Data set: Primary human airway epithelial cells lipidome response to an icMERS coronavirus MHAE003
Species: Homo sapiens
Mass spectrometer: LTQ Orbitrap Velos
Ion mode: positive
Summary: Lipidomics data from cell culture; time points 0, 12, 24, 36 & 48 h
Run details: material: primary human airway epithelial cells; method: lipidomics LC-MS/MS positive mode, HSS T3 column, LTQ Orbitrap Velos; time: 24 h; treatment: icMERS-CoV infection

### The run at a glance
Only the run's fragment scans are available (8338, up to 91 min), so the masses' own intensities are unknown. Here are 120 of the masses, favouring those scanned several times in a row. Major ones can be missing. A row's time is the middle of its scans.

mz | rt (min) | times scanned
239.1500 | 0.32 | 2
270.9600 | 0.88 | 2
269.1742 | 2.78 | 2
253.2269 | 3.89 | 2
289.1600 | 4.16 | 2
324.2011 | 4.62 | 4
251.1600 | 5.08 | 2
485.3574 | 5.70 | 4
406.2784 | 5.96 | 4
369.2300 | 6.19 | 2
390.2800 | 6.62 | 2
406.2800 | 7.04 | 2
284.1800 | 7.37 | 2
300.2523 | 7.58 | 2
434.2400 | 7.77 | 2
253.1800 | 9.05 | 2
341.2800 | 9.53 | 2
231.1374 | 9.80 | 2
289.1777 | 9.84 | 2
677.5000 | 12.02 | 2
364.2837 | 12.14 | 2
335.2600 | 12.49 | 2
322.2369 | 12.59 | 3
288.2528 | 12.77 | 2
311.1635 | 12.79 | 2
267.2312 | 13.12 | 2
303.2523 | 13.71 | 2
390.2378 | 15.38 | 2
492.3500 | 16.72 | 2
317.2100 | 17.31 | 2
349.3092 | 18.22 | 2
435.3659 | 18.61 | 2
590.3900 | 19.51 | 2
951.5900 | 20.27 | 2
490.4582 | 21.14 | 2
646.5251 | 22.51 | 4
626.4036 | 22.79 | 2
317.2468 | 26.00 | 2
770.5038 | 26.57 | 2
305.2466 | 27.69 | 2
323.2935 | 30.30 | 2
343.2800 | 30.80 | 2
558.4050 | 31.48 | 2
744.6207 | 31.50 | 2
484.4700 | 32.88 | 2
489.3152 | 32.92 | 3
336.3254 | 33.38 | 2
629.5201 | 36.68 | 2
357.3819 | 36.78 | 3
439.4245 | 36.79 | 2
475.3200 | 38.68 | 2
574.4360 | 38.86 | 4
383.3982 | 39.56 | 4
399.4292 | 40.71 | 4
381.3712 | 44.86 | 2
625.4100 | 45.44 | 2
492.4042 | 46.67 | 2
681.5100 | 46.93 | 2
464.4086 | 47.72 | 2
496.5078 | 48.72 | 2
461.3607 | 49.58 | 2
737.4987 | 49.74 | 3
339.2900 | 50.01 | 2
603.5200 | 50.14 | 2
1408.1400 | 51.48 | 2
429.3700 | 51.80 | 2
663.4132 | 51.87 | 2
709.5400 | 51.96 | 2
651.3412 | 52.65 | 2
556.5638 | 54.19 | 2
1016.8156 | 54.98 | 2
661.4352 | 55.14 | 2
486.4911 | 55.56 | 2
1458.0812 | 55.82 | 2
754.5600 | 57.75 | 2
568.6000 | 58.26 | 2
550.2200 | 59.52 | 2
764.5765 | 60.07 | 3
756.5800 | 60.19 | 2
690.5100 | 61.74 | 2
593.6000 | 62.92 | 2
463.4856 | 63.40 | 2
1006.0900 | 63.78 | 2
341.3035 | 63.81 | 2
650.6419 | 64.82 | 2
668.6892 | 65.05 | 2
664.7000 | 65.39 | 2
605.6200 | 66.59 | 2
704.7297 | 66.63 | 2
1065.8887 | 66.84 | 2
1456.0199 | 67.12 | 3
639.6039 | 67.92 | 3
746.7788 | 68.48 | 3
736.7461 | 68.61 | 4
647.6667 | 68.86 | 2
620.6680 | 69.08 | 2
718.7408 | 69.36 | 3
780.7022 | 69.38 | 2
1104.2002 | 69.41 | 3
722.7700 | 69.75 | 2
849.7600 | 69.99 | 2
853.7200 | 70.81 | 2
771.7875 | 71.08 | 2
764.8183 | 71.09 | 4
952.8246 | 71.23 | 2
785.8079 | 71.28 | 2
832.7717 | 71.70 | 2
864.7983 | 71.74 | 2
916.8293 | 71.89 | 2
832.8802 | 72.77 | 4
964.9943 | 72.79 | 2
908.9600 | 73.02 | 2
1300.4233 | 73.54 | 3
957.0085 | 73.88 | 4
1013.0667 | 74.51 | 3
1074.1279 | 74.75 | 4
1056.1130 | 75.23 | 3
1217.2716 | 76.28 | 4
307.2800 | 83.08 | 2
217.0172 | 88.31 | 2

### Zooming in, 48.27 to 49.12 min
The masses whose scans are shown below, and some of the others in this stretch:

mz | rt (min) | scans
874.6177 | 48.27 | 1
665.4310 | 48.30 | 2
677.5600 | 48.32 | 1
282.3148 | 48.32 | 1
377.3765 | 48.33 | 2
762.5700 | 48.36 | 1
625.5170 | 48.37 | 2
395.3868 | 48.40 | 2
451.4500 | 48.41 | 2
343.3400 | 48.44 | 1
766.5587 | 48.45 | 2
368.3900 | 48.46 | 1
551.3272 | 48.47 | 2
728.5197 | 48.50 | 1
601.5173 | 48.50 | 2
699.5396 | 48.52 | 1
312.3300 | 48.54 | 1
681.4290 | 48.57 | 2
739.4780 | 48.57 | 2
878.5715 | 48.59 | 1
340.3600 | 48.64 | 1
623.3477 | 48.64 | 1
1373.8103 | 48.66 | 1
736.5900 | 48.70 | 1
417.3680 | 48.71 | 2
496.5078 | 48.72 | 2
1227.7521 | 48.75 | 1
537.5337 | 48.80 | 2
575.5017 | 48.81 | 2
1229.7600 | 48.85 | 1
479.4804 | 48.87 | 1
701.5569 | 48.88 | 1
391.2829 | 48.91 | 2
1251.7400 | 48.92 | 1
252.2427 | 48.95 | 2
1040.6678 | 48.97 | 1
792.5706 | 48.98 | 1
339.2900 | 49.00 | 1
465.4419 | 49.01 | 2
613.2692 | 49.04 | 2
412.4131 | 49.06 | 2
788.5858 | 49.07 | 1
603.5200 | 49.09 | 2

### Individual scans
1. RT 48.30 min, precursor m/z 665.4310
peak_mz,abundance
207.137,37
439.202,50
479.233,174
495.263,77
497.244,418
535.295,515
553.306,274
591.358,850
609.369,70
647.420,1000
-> Losses from the precursor: H2O to 647.420. Candidate ion formulas, none certain: C43H57N2O4+ 0.19.

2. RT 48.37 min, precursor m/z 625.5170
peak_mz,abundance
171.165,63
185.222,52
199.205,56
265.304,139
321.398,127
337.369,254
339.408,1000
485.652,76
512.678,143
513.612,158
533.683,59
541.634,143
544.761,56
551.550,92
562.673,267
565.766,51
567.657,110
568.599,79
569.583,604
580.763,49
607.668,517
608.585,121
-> Composition C41H69O4+; not identified further. A better scan would help confirm this. Some main peaks are unassigned, so the spectrum may be mixed.

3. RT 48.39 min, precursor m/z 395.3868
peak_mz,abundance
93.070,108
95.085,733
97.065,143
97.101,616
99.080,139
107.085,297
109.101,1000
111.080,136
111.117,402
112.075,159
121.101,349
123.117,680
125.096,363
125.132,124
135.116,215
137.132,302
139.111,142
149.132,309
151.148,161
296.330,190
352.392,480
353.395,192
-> Likely formula C26H50O2 ([M+H]+, ion C26H51O2+).
Fragment ions: 151.148 C11H19+; 149.132 C11H17+; 139.111 C9H15O+; 137.132 C10H17+; 135.116 C10H15+; 125.132 C9H17+; 125.096 C8H13O+; 123.117 C9H15+; 121.101 C9H13+; 111.117 C8H15+; 111.080 C7H11O+; 109.101 C8H13+; 107.085 C8H11+; 99.080 C6H11O+; 97.101 C7H13+; 97.065 C6H9O+; 95.085 C7H11+; 93.070 C7H9+

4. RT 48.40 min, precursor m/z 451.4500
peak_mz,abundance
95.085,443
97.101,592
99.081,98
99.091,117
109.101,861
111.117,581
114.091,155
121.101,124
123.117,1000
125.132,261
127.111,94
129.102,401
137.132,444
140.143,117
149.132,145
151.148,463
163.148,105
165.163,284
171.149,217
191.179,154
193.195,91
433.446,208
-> By mass alone: 165.163 C12H21+, 163.148 C12H19+, 151.148 C11H19+, 149.132 C11H17+, 140.143 C9H18N+, 137.132 C10H17+, 125.132 C9H17+, 123.117 C9H15+, 121.101 C9H13+, 111.117 C8H15+, 109.101 C8H13+, 99.091 C5H11N2+, 97.101 C7H13+, 95.085 C7H11+.

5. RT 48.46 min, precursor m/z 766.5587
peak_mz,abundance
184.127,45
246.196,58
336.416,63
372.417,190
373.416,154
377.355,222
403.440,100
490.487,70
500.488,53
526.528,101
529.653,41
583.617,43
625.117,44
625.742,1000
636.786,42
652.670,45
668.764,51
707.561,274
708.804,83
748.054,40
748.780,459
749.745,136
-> Ion formula probably C40H81NO10P+. Some main peaks are unassigned, so the spectrum may be mixed.

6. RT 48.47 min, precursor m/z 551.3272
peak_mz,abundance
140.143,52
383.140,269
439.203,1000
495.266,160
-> [M+H]+ of C34H47O4P; a weak lead is bis(2,4-ditert-butylphenyl) phenyl phosphate, CC(C)(C)c1ccc(OP(=O)(Oc2ccccc2)Oc2ccc(C(C)(C)C)cc2C(C)(C)C)c(C(C)(C)C)c1 or something close to it. Class: Organic phosphoric acids and derivatives.
Fragment ions: 495.266 C30H40O4P+; 439.203 C26H32O4P+; 383.140 C22H24O4P+
Chance of each structure for C34H47O4P [M+H]+: bis(2,4-ditert-butylphenyl) phenyl phosphate, CC(C)(C)c1ccc(OP(=O)(Oc2ccccc2)Oc2ccc(C(C)(C)C)cc2C(C)(C)C)c(C(C)(C)C)c1: 0.33; other: 0.67

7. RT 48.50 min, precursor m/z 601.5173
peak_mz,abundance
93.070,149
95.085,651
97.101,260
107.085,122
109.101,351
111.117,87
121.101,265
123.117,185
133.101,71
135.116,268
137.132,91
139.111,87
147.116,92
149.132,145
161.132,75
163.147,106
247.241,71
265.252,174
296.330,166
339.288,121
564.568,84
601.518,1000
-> Likely formula C39H70O5 ([M+H-H2O]+, ion C39H69O4+).
Fragment ions: 601.518 C39H69O4+ (precursor); 339.288 C21H39O3+; 265.252 C18H33O+; 247.241 C18H31+; 163.147 C12H19+; 161.132 C12H17+; 149.132 C11H17+; 147.116 C11H15+; 139.111 C9H15O+; 137.132 C10H17+; 135.116 C10H15+; 133.101 C10H13+; 123.117 C9H15+; 121.101 C9H13+; 111.117 C8H15+; 109.101 C8H13+; 107.085 C8H11+; 97.101 C7H13+; 95.085 C7H11+; 93.070 C7H9+

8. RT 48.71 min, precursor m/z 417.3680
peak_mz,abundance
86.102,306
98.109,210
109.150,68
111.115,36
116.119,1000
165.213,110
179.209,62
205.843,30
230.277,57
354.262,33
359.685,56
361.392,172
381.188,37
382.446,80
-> Ion formula probably C26H50NaO2+. This ion alone may not settle the call.

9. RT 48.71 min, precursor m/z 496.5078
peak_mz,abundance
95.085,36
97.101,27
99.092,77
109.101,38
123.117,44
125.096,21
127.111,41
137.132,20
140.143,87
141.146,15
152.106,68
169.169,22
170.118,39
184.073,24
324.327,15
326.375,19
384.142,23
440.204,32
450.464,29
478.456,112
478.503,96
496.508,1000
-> Ion formula probably C32H66NO2+. A better scan would help confirm this.

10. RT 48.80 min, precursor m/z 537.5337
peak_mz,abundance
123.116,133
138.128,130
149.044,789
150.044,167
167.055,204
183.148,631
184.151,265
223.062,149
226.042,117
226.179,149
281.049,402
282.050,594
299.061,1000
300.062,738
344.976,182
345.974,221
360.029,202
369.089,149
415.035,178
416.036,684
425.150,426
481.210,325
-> By mass alone: 138.128 C9H16N+, 123.116 C9H15+.

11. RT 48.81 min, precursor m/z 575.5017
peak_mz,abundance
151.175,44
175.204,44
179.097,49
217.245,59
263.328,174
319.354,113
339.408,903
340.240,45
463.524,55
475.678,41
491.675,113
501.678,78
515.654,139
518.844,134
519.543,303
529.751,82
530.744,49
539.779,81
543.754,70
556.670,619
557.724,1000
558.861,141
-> Composition C37H67O4+; not identified further. A better scan would help confirm this. Some main peaks are unassigned, so the spectrum may be mixed.

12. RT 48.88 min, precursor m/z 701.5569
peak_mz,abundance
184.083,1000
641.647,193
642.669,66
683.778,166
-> Probably SM 34:2;O2, C39H77N2O6P, as [M+H]+. A better scan would help confirm this.
Fragment ions: 184.083 C8H12N2O3+•

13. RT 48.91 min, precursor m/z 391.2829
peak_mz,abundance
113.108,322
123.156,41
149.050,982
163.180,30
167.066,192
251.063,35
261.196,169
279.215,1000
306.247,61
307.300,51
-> Likely siloxane background ion.

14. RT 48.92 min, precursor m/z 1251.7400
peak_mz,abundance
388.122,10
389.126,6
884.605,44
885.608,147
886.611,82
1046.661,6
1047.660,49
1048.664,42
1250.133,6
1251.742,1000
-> Ion formula probably C60H110N2NaO23+. What was isolated is the M+2 isotope of that ion.

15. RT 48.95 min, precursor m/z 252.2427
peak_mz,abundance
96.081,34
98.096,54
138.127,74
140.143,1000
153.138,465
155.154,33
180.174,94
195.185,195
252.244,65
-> Likely formula C15H29N3 ([M+H]+, ion C15H30N3+).
Fragment ions: 252.244 C15H30N3+ (precursor); 195.185 C12H23N2+; 180.174 C12H22N+; 153.138 C9H17N2+; 140.143 C9H18N+; 138.127 C9H16N+; 98.096 C6H12N+

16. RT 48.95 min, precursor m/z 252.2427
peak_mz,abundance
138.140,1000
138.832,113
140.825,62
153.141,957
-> Composition C15H30N3+; not identified further. A better scan would help confirm this. Some main peaks are unassigned, so the spectrum may be mixed.

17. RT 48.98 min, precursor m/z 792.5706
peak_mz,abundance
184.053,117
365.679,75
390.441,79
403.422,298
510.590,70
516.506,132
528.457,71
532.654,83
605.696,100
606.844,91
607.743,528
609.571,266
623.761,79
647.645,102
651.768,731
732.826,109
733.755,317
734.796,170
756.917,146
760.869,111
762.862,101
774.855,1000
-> Ion formula probably C42H83NO10P+. Some main peaks are unassigned, so the spectrum may be mixed.

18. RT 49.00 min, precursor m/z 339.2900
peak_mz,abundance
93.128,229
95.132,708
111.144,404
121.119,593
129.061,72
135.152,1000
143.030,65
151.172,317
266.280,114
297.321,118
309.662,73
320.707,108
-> Ion formula probably C21H39O3+. A better scan would help confirm this. Some main peaks are unassigned, so the spectrum may be mixed.

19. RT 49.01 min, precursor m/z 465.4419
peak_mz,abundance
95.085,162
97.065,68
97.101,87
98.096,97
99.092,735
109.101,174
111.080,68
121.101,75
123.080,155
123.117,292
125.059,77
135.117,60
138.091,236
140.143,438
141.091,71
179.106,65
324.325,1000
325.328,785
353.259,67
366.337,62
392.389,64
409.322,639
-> By mass alone: 140.143 C9H18N+, 135.117 C10H15+, 123.117 C9H15+, 121.101 C9H13+, 109.101 C8H13+, 99.092 C5H11N2+, 98.096 C6H12N+, 97.101 C7H13+, 95.085 C7H11+.

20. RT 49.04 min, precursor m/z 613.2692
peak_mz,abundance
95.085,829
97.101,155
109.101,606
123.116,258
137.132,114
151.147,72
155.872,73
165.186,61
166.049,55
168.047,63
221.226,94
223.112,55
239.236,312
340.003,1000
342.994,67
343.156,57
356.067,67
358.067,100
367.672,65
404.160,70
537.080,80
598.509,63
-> By mass alone: 151.147 C11H19+, 137.132 C10H17+, 123.116 C9H15+, 109.101 C8H13+, 97.101 C7H13+, 95.085 C7H11+.

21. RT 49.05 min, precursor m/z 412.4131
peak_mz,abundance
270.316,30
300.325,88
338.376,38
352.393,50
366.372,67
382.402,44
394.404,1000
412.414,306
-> Likely formula C26H53NO2 ([M+H]+, ion C26H54NO2+).
Fragment ions: 412.414 C26H54NO2+ (precursor); 394.404 C26H52NO+; 382.402 C25H52NO+; 366.372 C24H48NO+; 352.393 C24H50N+; 300.325 C19H42NO+

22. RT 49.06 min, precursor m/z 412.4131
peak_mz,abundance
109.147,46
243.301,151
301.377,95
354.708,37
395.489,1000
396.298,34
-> Ion formula probably C26H54NO2+. Some main peaks are unassigned, so the spectrum may be mixed.

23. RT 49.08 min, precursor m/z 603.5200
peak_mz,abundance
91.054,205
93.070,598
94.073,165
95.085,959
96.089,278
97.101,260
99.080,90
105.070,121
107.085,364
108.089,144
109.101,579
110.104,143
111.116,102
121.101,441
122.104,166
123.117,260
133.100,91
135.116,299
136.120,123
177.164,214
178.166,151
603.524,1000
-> By mass alone: 135.116 C10H15+, 123.117 C9H15+, 121.101 C9H13+, 111.116 C8H15+, 109.101 C8H13+, 107.085 C8H11+, 105.070 C8H9+, 97.101 C7H13+, 95.085 C7H11+, 93.070 C7H9+, 91.054 C7H7+. Often a marker: 91.054 (benzyl or tropylium); isomers are possible. Candidate ion formulas, none certain: C35H71O7+ 0.12.

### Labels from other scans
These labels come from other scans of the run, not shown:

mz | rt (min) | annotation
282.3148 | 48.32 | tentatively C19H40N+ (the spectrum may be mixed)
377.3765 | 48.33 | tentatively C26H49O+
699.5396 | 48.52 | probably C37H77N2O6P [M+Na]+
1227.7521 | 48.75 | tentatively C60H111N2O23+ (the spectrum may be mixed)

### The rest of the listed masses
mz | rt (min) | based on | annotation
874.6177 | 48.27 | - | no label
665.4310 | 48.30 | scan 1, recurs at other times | no label (perhaps background, or a peak's tail)
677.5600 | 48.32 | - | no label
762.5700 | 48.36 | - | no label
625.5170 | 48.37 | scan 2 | probably C41H69O4+ (the spectrum may be mixed)
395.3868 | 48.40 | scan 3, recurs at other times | probably C26H50O2 [M+H]+ (perhaps background, or a peak's tail)
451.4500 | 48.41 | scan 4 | no label
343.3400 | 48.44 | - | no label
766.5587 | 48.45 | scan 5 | tentatively C40H81NO10P+ (the spectrum may be mixed)
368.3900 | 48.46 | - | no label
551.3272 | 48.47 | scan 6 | tentatively bis(2,4-ditert-butylphenyl) phenyl phosphate or an isomer, C34H47O4P [M+H]+, usually a lab contaminant
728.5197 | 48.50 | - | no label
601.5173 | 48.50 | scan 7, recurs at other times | probably C39H70O5 [M+H-H2O]+ (perhaps background, or a peak's tail)
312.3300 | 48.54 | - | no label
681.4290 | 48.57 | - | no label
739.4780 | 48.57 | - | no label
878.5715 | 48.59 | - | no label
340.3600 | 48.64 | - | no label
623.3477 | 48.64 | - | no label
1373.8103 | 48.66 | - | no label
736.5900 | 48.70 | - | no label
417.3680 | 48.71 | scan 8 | tentatively C26H50NaO2+
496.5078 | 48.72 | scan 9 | tentatively C32H66NO2+
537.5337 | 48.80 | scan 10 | no label
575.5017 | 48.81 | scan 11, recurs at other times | probably C37H67O4+ (the spectrum may be mixed) (perhaps background, or a peak's tail)
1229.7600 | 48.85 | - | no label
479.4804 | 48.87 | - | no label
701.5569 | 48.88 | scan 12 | likely SM 34:2;O2, C39H77N2O6P [M+H]+
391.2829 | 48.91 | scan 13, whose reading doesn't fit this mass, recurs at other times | no label (perhaps background, or a peak's tail)
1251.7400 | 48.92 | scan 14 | perhaps an isotope peak of C60H110N2NaO23+
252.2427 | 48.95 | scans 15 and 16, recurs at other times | probably C15H29N3 [M+H]+ (perhaps background, or a peak's tail)
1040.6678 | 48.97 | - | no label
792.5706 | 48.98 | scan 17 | tentatively C42H83NO10P+ (the spectrum may be mixed)
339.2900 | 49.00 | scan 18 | tentatively C21H39O3+ (the spectrum may be mixed)
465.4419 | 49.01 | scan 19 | no label
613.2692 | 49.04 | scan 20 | no label
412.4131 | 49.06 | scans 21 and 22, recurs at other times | probably C26H53NO2 [M+H]+ (perhaps background, or a peak's tail)
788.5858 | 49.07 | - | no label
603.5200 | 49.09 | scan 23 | no label